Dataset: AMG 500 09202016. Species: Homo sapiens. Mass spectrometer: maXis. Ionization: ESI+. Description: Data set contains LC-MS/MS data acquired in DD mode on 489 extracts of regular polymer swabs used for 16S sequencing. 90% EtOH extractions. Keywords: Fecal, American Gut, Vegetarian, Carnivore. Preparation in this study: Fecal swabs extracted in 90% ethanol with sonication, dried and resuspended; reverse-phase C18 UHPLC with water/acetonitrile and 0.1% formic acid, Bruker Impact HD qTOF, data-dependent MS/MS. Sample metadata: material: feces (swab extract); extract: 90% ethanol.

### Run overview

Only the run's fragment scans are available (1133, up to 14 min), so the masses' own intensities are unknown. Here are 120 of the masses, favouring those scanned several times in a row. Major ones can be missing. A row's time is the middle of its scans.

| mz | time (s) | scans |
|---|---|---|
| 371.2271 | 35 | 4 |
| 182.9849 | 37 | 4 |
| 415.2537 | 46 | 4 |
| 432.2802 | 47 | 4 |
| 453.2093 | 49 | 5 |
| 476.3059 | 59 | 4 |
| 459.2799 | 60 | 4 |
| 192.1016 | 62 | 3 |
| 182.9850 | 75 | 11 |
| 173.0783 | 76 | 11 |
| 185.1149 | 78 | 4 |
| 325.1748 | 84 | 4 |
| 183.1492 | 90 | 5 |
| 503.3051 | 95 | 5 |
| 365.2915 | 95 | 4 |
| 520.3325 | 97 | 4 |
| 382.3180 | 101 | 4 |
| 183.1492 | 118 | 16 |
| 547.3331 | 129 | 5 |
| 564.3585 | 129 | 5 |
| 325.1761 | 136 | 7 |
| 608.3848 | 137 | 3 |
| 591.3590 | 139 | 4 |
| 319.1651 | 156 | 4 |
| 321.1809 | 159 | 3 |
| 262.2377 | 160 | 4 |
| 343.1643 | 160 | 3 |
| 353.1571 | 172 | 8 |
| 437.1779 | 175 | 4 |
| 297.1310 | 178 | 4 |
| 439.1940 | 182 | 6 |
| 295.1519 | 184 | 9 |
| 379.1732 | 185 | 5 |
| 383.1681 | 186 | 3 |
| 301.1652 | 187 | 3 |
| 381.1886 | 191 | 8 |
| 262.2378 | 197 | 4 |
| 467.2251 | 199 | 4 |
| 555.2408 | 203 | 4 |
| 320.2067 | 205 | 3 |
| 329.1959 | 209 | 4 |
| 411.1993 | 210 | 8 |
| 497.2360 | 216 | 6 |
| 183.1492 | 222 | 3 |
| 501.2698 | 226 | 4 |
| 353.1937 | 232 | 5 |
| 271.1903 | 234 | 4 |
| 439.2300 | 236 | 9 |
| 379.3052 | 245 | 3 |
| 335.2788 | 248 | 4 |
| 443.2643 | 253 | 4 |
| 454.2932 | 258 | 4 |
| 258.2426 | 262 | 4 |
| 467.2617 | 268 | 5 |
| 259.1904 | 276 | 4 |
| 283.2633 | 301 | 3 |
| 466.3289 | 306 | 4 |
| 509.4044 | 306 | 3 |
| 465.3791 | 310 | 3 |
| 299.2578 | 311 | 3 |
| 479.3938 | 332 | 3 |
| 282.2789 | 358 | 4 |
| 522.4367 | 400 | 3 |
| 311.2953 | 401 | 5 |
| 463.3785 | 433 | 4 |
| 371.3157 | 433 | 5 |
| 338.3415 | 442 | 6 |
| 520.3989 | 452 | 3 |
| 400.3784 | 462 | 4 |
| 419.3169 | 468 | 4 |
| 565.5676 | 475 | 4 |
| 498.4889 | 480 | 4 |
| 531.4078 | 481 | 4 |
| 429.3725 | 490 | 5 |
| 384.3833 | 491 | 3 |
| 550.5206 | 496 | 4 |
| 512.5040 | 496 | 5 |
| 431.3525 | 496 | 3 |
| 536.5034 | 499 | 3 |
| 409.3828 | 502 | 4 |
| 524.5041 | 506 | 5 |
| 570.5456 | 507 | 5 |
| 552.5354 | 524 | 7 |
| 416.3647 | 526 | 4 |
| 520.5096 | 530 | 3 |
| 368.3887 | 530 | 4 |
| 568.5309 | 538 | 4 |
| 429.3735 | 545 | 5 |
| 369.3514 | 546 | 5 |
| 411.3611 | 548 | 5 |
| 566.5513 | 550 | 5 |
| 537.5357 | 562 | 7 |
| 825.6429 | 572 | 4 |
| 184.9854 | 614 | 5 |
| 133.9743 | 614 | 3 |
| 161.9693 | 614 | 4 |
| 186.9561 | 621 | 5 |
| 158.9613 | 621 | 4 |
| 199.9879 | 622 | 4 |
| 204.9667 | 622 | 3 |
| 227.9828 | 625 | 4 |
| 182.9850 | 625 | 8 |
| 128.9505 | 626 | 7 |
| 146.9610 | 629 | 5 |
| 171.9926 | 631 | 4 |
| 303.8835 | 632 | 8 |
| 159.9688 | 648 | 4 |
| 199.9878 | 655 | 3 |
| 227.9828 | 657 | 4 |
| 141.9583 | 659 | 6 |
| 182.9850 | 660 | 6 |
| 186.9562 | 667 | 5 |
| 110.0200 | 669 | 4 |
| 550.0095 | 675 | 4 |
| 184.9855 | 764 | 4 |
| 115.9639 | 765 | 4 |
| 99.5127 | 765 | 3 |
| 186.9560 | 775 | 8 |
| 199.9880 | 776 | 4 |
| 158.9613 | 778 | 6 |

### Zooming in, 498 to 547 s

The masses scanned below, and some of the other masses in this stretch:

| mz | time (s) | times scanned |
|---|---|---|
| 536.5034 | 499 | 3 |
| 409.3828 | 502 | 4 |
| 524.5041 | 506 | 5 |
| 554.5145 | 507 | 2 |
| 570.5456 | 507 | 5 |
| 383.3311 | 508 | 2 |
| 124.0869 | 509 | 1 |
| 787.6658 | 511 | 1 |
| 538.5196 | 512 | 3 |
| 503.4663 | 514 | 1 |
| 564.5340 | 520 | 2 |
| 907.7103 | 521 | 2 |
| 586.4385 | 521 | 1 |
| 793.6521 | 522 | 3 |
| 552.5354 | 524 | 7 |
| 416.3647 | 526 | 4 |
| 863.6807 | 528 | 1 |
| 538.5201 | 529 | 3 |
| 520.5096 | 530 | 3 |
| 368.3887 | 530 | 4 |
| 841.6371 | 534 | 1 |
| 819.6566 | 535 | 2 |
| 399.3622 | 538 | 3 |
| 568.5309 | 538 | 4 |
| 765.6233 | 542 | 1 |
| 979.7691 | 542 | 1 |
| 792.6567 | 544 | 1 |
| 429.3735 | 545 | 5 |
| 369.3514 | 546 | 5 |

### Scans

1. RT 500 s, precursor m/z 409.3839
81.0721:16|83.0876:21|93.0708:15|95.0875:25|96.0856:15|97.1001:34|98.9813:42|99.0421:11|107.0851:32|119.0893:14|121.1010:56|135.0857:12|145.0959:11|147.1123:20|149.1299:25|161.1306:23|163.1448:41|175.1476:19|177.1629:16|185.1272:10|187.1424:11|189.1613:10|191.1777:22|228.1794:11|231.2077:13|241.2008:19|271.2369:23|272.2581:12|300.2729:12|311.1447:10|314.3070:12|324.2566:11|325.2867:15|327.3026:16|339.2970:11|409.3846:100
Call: Ion formula probably C30H49+. Much of the strong signal is not assigned to this ion.

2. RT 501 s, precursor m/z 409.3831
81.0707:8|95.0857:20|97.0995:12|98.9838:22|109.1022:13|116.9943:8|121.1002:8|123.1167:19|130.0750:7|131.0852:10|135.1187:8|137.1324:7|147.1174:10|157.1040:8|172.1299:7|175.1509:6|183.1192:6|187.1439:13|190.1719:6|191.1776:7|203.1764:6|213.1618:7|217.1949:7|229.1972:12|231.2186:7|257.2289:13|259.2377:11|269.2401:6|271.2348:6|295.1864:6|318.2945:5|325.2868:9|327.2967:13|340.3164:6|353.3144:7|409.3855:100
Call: By mass alone: 147.1174 C11H15+, 137.1324 C10H17+, 131.0852 C10H11+, 123.1167 C9H15+, 95.0857 C7H11+, 81.0707 C6H9+. Formula: undetermined. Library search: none.

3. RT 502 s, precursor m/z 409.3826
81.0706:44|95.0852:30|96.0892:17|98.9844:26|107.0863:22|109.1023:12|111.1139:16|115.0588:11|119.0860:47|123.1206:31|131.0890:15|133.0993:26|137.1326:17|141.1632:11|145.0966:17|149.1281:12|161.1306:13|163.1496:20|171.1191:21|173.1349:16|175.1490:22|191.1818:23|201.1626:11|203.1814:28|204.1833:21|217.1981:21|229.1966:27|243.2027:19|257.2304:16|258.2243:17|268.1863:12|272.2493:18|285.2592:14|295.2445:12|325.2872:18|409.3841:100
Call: Ion formula C30H49+; adduct and structure open.

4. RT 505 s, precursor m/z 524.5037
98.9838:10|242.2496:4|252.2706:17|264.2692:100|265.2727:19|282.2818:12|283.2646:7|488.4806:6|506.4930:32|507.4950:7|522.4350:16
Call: A weak lead: Cer 33:1;O2, C33H65NO3, [M+H]+.
Peak formulas, by exact mass: 264.2692 C18H34N+; 488.4806 C33H62NO+ (loss of 2 H2O); 506.4930 C33H64NO2+ (loss of H2O)

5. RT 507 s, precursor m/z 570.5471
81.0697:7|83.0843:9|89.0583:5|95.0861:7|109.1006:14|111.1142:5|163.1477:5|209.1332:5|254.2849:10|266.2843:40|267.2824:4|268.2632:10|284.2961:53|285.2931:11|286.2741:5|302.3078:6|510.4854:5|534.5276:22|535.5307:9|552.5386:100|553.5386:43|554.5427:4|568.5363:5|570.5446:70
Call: Ion formula C35H72NO4+; adduct and structure open. Class: Sphingolipids.
Peak formulas, by exact mass: 81.0697 C6H9+; 95.0861 C7H11+; 109.1006 C8H13+; 163.1477 C12H19+; 254.2849 C17H36N+; 266.2843 C18H36N+; 268.2632 C17H34NO+; 284.2961 C18H38NO+; 286.2741 C17H36NO2+; 510.4854 C32H64NO3+ (loss of C3H8O); 570.5446 C35H72NO4+ (precursor)

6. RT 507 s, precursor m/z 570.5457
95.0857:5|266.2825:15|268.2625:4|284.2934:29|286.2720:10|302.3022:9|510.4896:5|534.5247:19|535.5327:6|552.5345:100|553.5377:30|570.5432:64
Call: A weak lead: Cer 35:0;O3, C35H71NO4, [M+H]+.
Peak formulas, by exact mass: 95.0857 C7H11+; 266.2825 C18H36N+; 268.2625 C17H34NO+; 284.2934 C18H38NO+; 286.2720 C17H36NO2+; 510.4896 C32H64NO3+ (loss of C3H8O); 534.5247 C35H68NO2+ (loss of 2 H2O); 552.5345 C35H70NO3+ (loss of H2O); 570.5432 C35H72NO4+ (precursor)

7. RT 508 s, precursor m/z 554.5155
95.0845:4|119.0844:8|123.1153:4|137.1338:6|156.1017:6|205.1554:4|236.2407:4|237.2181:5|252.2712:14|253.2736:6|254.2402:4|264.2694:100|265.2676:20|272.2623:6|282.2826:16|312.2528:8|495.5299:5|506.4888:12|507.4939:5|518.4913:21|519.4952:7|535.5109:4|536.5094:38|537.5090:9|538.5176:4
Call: C34H68NO4+; most likely C34H67NO4 as [M+H]+. No structure assigned. This scan alone may not settle the call.
Peak formulas, by exact mass: 95.0845 C7H11+; 119.0844 C9H11+; 156.1017 C8H14NO2+; 264.2694 C18H34N+; 312.2528 C18H34NO3+; 506.4888 C33H64NO2+ (loss of CH4O2); 518.4913 C34H64NO2+ (loss of 2 H2O)

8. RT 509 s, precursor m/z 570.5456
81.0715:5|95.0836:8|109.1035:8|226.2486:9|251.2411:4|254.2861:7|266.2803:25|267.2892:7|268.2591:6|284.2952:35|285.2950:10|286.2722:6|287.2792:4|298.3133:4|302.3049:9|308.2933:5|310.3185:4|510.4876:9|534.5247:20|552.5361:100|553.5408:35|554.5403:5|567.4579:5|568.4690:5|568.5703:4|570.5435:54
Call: A weak lead: Cer 35:0;O3, C35H71NO4, [M+H]+.
Peak formulas, by exact mass: 284.2952 C18H38NO+; 286.2722 C17H36NO2+; 302.3049 C18H40NO2+; 308.2933 C20H38NO+; 510.4876 C32H64NO3+ (loss of C3H8O); 534.5247 C35H68NO2+ (loss of 2 H2O); 552.5361 C35H70NO3+ (loss of H2O); 570.5435 C35H72NO4+ (precursor)

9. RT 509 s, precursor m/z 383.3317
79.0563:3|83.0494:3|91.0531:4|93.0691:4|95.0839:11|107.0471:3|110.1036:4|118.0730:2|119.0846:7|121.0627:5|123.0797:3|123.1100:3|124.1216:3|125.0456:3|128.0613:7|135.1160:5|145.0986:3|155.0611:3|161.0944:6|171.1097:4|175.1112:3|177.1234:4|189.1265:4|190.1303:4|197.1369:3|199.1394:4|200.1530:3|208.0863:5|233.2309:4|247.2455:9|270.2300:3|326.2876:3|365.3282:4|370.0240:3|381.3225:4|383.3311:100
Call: Ion formula C27H43O+; adduct and structure open. This scan alone may not settle the call.

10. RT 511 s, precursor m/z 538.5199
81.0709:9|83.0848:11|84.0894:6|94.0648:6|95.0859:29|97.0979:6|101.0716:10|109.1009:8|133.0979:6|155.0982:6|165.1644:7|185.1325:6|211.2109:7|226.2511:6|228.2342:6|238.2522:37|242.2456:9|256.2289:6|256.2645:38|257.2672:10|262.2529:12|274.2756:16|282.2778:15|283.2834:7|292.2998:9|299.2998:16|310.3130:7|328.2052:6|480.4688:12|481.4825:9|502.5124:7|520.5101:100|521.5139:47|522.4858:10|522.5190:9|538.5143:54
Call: A weak lead: Cer 34:1;O2, C34H67NO3, [M+H]+.
Peak formulas, by exact mass: 83.0848 C6H11+; 94.0648 C6H8N+; 95.0859 C7H11+; 109.1009 C8H13+; 165.1644 C12H21+; 185.1325 C14H17+; 226.2511 C15H32N+; 238.2522 C16H32N+; 256.2645 C16H34NO+; 262.2529 C18H32N+; 282.2778 C18H36NO+; 292.2998 C20H38N+; 520.5101 C34H66NO2+ (loss of H2O); 522.4858 C33H64NO3+ (loss of CH4); 538.5143 C34H68NO3+ (precursor)

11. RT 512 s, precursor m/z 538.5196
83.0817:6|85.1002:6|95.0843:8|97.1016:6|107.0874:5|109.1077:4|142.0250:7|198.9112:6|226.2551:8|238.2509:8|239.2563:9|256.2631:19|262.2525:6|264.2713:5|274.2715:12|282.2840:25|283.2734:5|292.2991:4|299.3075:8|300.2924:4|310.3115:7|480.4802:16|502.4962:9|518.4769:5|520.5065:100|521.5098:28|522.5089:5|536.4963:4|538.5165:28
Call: C34H68NO3+; most likely C34H67NO3 as [M+H]+. No structure assigned. Class: Sphingolipids.
Peak formulas, by exact mass: 85.1002 C6H13+; 95.0843 C7H11+; 97.1016 C7H13+; 238.2509 C16H32N+; 256.2631 C16H34NO+; 262.2525 C18H32N+; 292.2991 C20H38N+; 310.3115 C20H40NO+; 502.4962 C34H64NO+ (loss of 2 H2O); 520.5065 C34H66NO2+ (loss of H2O); 538.5165 C34H68NO3+ (precursor)

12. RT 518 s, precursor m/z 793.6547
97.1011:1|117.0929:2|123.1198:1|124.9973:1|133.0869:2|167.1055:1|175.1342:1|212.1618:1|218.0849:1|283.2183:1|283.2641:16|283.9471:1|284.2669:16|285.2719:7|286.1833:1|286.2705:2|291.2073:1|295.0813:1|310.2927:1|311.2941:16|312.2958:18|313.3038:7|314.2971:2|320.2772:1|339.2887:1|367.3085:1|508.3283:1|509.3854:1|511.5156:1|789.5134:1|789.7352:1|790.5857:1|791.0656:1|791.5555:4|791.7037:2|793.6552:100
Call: Ion formula probably C46H90NaO8+. This ion alone may not settle the call.

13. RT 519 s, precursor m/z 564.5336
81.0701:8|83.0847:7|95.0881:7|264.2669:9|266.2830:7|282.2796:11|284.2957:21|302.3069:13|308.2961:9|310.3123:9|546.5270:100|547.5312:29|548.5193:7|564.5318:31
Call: C36H70NO3+; most likely C36H69NO3 as [M+H]+. No structure assigned. Class: Sphingolipids.
Peak formulas, by exact mass: 81.0701 C6H9+; 83.0847 C6H11+; 264.2669 C18H34N+; 266.2830 C18H36N+; 282.2796 C18H36NO+; 284.2957 C18H38NO+; 308.2961 C20H38NO+; 546.5270 C36H68NO2+ (loss of H2O); 564.5318 C36H70NO3+ (precursor)

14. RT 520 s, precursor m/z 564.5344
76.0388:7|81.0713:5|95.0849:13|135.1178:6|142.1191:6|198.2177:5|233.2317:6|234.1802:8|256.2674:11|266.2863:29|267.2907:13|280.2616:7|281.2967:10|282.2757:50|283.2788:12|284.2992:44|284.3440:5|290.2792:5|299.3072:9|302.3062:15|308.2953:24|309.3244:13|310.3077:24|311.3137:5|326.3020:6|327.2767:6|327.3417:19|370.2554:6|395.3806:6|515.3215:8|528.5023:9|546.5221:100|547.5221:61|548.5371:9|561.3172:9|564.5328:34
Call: Ion formula C36H70NO3+; adduct and structure open. This scan alone may not settle the call.

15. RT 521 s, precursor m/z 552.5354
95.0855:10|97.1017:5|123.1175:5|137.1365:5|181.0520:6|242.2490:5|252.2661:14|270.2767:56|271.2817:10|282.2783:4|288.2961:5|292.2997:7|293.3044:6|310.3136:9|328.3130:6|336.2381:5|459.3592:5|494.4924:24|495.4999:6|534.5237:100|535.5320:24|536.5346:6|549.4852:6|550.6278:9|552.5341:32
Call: C35H70NO3+; most likely C35H69NO3 as [M+H]+. No structure assigned. This scan alone may not settle the call.
Peak formulas, by exact mass: 95.0855 C7H11+; 97.1017 C7H13+; 123.1175 C9H15+; 282.2783 C18H36NO+; 292.2997 C20H38N+; 494.4924 C32H64NO2+ (loss of C3H6O); 534.5237 C35H68NO2+ (loss of H2O); 552.5341 C35H70NO3+ (precursor)

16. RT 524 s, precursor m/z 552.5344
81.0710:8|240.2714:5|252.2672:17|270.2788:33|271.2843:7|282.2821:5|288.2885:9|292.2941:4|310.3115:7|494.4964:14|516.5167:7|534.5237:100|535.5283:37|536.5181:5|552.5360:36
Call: C35H70NO3+; most likely C35H69NO3 as [M+H]+. No structure assigned.
Peak formulas, by exact mass: 252.2672 C17H34N+; 270.2788 C17H36NO+; 288.2885 C17H38NO2+; 310.3115 C20H40NO+; 534.5237 C35H68NO2+ (loss of H2O); 552.5360 C35H70NO3+ (precursor)

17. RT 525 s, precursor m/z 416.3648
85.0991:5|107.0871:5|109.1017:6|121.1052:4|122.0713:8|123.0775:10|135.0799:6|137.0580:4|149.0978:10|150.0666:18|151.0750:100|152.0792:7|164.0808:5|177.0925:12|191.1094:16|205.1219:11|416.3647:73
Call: By mass alone: 109.1017 C8H13+. Ranked ion formulas (unconfirmed): C24H51NO2P+, score 0.12. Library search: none.

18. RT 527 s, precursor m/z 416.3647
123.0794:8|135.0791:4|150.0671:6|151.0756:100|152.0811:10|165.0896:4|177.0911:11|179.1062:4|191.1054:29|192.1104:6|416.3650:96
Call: Ranked ion formulas (unconfirmed): C24H51NO2P+, score 0.09. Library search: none.

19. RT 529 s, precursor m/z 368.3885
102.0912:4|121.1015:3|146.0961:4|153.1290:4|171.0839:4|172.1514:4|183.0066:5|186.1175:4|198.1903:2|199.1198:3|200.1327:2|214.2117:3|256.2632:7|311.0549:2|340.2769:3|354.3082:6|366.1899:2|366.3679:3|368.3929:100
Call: By mass alone: 146.0961 C10H12N+, 121.1015 C9H13+. Formula: undetermined. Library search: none.

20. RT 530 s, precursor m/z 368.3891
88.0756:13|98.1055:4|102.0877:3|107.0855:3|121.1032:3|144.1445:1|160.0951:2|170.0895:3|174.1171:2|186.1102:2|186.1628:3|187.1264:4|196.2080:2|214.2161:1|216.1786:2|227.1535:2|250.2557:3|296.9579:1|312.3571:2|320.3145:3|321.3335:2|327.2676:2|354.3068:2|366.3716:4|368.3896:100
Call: Ion formula probably C24H50NO+.

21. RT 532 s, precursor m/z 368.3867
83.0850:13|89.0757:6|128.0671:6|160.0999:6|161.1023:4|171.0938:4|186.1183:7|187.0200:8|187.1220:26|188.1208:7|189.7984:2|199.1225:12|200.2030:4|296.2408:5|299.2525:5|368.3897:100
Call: Ion formula probably C24H50NO+. This scan alone may not settle the call.

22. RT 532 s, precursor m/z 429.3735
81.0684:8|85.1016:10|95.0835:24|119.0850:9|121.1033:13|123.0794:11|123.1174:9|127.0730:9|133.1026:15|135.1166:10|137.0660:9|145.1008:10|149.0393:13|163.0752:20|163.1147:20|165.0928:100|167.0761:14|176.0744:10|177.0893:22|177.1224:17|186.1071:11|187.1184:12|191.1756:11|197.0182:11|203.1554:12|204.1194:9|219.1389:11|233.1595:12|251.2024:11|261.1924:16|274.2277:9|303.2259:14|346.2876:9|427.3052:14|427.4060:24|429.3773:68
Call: By mass alone: 145.1008 C11H13+, 135.1166 C10H15+, 123.1174 C9H15+, 119.0850 C9H11+, 85.1016 C6H13+. Formula: undetermined. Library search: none.

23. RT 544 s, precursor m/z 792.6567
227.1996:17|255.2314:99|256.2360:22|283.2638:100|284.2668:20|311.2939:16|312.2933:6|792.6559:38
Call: Tentatively CCCCCCCCCCCCCCCCCC(=O)OCCOCCOCCOCCOCCOCCOCCOC(=O)CCCCCCCCCCC or a related isomer (C44H86O10, [M+NH4]+).
Peak formulas, by exact mass: 227.1996 C14H27O2+; 255.2314 C16H31O2+; 283.2638 C18H35O2+; 311.2939 C20H39O2+; 792.6559 C44H90NO10+ (precursor)

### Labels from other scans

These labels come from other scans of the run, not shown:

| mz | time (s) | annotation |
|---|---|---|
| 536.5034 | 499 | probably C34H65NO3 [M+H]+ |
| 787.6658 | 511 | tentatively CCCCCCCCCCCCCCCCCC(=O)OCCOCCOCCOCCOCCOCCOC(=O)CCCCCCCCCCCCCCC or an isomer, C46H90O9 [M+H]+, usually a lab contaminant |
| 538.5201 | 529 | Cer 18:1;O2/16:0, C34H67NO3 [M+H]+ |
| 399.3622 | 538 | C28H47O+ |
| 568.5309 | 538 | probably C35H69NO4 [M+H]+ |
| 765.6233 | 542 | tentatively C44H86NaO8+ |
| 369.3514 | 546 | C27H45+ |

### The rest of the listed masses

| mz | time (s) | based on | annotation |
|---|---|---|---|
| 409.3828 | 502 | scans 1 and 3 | tentatively C30H49+ (the spectrum may be mixed) |
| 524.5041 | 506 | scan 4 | tentatively Cer 33:1;O2, C33H65NO3 [M+H]+ |
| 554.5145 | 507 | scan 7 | probably C34H67NO4 [M+H]+ |
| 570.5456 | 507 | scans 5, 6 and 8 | tentatively Cer 35:0;O3, C35H71NO4 [M+H]+ |
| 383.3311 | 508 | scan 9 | probably C27H43O+ |
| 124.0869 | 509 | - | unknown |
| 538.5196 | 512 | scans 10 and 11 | tentatively Cer 34:1;O2, C34H67NO3 [M+H]+ |
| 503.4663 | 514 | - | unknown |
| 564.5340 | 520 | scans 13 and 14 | probably C36H69NO3 [M+H]+ |
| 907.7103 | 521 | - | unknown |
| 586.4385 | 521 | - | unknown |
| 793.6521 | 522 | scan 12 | tentatively C46H90NaO8+ |
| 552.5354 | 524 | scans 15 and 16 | probably C35H69NO3 [M+H]+ |
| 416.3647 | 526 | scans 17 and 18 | unknown |
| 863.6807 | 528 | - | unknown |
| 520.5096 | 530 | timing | probably [M+H-H2O]+ of the molecule that gives 538.5201 (Cer 18:1;O2/16:0) |
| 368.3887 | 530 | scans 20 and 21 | tentatively C24H50NO+ |
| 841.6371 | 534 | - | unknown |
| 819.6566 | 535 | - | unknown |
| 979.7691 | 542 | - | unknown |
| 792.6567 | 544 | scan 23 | tentatively CCCCCCCCCCCCCCCCCC(=O)OCCOCCOCCOCCOCCOCCOCCOC(=O)CCCCCCCCCCC or an isomer, C44H86O10 [M+NH4]+, usually a lab contaminant |
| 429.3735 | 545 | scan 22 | unknown |

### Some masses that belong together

- At 529 s, 2 masses probably come from one molecule, Cer 18:1;O2/16:0 (C34H67NO3): 538.5201 [M+H]+ and 520.5096 [M+H-H2O]+.